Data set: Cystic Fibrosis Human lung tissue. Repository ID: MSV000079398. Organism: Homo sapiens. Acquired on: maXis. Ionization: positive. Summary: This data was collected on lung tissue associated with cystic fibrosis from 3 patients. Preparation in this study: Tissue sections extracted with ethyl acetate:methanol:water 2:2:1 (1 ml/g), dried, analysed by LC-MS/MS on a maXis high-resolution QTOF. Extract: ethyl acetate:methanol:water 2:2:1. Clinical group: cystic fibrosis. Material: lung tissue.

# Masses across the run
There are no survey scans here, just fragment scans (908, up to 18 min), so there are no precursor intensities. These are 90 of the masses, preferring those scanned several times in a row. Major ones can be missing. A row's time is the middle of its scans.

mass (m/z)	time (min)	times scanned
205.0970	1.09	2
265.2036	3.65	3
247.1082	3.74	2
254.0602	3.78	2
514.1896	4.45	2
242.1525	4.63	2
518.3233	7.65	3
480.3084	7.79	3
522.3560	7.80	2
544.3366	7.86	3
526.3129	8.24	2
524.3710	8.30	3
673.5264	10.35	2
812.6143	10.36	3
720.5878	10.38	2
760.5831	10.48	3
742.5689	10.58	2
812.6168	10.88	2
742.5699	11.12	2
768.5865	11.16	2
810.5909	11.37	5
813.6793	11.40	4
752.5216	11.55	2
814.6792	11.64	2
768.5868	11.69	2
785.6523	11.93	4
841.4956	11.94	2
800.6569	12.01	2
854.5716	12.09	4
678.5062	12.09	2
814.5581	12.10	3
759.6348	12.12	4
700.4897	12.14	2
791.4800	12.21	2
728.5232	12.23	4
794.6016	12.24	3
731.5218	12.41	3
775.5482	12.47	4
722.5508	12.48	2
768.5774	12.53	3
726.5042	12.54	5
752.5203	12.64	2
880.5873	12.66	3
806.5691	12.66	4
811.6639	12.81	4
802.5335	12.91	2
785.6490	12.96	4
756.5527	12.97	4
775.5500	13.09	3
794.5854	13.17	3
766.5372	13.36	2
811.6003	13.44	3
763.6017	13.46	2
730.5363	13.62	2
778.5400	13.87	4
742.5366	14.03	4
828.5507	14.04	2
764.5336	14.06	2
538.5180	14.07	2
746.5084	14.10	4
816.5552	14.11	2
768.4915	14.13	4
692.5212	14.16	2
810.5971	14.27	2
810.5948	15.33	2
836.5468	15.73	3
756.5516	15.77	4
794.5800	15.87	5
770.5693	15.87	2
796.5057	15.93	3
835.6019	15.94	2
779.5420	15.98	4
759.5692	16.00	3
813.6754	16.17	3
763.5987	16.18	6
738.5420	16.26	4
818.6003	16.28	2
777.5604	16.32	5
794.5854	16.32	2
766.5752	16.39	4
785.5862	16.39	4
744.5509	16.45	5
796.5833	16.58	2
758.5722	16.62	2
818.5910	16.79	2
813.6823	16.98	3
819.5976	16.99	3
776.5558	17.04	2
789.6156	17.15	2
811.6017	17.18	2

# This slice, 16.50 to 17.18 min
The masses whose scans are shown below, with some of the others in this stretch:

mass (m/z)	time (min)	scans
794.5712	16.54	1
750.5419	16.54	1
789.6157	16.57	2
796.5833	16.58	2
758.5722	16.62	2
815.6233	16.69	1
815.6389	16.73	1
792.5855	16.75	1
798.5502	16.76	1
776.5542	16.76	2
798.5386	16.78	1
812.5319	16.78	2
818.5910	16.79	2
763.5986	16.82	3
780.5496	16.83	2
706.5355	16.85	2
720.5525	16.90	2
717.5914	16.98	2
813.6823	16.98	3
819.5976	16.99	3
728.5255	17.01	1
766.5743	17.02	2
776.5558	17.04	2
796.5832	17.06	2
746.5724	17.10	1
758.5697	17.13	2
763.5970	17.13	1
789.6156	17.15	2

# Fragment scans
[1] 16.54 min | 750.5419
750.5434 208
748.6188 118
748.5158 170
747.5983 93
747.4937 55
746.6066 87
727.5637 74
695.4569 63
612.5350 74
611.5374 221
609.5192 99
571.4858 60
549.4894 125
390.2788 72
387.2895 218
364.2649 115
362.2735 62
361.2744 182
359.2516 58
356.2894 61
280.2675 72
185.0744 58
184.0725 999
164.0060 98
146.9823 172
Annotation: Composition C43H77NO7P+; not identified further. Class: Glycerophospholipids.
Peak assignments: 361.2744 C23H37O3+ | 364.2649 C25H34NO+ | 387.2895 C25H39O3+ | 549.4894 C35H65O4+ | 611.5374 C41H71O3+ | 612.5350 C40H70NO3+ | 750.5434 C43H77NO7P+ precursor

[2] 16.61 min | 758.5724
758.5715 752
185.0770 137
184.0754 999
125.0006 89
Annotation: [M+H]+ of PC 34:2, C42H80NO8P.

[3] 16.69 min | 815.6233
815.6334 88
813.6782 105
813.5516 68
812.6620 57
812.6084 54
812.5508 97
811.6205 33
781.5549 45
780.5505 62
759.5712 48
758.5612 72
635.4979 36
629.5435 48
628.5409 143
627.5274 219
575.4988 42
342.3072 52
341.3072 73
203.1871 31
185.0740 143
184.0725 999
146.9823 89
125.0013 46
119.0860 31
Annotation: Tentative composition C45H88N2O8P+. Class: Glycerophospholipids.
Peak assignments: 628.5409 C37H75NO4P+ | 815.6334 C45H88N2O8P+ precursor

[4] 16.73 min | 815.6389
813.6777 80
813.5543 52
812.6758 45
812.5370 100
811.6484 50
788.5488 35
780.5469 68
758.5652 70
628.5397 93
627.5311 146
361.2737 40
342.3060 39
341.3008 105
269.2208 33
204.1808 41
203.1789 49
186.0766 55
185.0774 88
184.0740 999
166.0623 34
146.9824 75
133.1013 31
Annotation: A weak lead: PC 38:2, C46H88NO8P, [M+H]+. The selected precursor is its M+1 isotope peak.

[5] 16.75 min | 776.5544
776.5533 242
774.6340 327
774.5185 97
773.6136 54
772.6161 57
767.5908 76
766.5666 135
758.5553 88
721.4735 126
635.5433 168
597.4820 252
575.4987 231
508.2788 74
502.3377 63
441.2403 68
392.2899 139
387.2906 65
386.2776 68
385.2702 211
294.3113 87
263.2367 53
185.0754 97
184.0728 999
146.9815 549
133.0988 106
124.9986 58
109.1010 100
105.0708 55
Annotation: Composition C45H79NO7P+; not identified further. Class: Glycerophospholipids.
Peak assignments: 105.0708 C8H9+ | 109.1010 C8H13+ | 263.2367 C18H31O+ | 385.2702 C18H42O6P+ | 387.2906 C25H39O3+ | 392.2899 C20H43NO4P+ | 441.2403 C23H38O6P+ | 508.2788 C27H43NO6P+ | 635.5433 C43H71O3+ | 776.5533 C45H79NO7P+ precursor

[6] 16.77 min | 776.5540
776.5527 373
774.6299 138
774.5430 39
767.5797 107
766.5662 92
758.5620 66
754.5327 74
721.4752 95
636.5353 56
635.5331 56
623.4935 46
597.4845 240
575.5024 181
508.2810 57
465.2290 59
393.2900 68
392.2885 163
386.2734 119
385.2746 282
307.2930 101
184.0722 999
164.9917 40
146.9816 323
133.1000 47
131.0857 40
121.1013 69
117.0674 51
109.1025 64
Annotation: Composition C45H79NO7P+; not identified further. Class: Glycerophospholipids.
Peak assignments: 121.1013 C9H13+ | 131.0857 C10H11+ | 133.1000 C10H13+ | 385.2746 C25H37O3+ | 508.2810 C27H43NO6P+ | 575.5024 C37H67O4+ | 776.5527 C45H79NO7P+ precursor

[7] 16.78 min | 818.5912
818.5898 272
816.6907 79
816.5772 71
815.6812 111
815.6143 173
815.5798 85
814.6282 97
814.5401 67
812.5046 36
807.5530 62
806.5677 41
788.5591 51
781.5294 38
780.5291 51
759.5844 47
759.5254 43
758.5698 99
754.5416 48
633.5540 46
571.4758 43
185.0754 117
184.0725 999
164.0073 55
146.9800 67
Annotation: [M+H]+ of PC 36:2;O2, C44H84NO10P.
Peak assignments: 758.5698 C42H81NO8P+ (C2H4O2 lost) | 818.5898 C44H85NO10P+ precursor

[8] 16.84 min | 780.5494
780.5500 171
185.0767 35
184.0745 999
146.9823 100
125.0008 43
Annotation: Composition C42H80NNaO8P+; not identified further. Class: Glycerophospholipids. Another ion of the same compound would help confirm this.

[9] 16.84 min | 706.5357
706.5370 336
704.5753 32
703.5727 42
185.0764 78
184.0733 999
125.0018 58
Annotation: Fragments are those of a phosphatidylcholine. Mass fits PC 30:0, C38H76NO8P, as [M+H]+.

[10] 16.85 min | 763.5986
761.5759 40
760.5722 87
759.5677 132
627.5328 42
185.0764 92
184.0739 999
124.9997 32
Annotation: C41H84N2O8P+ fits the precursor's mass; [M+H]+ of C41H83N2O8P. Structure not assigned.

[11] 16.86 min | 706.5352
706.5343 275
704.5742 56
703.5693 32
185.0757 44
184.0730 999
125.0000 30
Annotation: Fragments are those of a phosphatidylcholine. Mass fits PC 30:0, C38H76NO8P, as [M+H]+. Only the total of carbons and double bonds is known.

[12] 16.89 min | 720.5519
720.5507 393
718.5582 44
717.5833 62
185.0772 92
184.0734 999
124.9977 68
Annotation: phosphatidylcholine; PC 31:0; C39H78NO8P; [M+H]+.

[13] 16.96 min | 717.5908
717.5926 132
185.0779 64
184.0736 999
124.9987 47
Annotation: Likely formula C40H81N2O6P ([M+H]+, ion C40H82N2O6P+). Class: Sphingolipids.

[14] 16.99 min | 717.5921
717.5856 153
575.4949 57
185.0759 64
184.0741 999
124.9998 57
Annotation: Likely formula C40H81N2O6P ([M+H]+, ion C40H82N2O6P+). Class: Sphingolipids.

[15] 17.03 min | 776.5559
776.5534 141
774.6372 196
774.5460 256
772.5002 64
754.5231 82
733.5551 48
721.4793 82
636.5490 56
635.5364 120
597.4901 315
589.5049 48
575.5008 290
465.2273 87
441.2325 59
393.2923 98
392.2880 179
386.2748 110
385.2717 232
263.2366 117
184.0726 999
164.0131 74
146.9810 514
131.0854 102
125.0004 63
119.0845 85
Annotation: Composition C45H79NO7P+; not identified further. Class: Glycerophospholipids.
Peak assignments: 119.0845 C9H11+ | 131.0854 C10H11+ | 263.2366 C18H31O+ | 575.5008 C37H67O4+ | 636.5490 C39H75NO3P+ | 733.5551 C44H78O6P+ (HNCO lost) | 776.5534 C45H79NO7P+ precursor

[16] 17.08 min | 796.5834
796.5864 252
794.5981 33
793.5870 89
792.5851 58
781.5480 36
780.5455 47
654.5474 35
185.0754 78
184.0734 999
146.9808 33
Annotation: Tentative composition C45H83NO8P+.

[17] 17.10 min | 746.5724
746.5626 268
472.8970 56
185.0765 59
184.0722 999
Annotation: Likely formula C41H80NO8P ([M+H]+, ion C41H81NO8P+). Class: Glycerophospholipids.

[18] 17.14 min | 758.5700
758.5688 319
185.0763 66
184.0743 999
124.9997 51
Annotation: [M+H]+ of PC 34:2, C42H80NO8P.

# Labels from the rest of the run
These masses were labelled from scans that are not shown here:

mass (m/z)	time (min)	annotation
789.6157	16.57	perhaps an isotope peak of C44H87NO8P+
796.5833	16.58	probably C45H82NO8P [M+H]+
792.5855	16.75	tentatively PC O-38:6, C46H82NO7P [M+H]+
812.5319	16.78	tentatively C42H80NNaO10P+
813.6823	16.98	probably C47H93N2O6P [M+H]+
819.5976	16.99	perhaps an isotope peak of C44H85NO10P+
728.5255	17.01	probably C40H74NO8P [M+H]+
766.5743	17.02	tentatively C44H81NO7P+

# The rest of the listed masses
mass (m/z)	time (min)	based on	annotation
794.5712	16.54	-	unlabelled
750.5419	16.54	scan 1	C43H77NO7P+
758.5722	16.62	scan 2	PC 34:2, C42H80NO8P [M+H]+
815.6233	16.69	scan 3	tentatively C45H88N2O8P+
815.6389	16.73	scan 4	perhaps an isotope peak of C46H89NO8P+
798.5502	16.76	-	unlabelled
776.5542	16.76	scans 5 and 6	C45H79NO7P+
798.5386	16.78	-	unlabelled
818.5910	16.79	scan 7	PC 36:2;O2, C44H84NO10P [M+H]+
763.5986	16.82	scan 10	probably C41H83N2O8P [M+H]+
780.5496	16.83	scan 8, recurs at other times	probably C42H80NNaO8P+ (perhaps background, or a peak's tail)
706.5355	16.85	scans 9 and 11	PC 30:0, C38H76NO8P [M+H]+
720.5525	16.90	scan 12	PC 31:0, C39H78NO8P [M+H]+
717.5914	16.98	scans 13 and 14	probably C40H81N2O6P [M+H]+
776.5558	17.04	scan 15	C45H79NO7P+
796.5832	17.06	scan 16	tentatively C45H83NO8P+
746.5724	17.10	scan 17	probably C41H80NO8P [M+H]+
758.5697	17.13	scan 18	PC 34:2, C42H80NO8P [M+H]+
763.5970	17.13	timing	probably [M+NH4]+ of the molecule that gives 746.5724 (C41H80NO8P)
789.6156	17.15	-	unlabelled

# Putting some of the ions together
- At 17.10 min, 2 masses probably come from one molecule, C41H80NO8P: 746.5724 [M+H]+ and 763.5970 [M+NH4]+.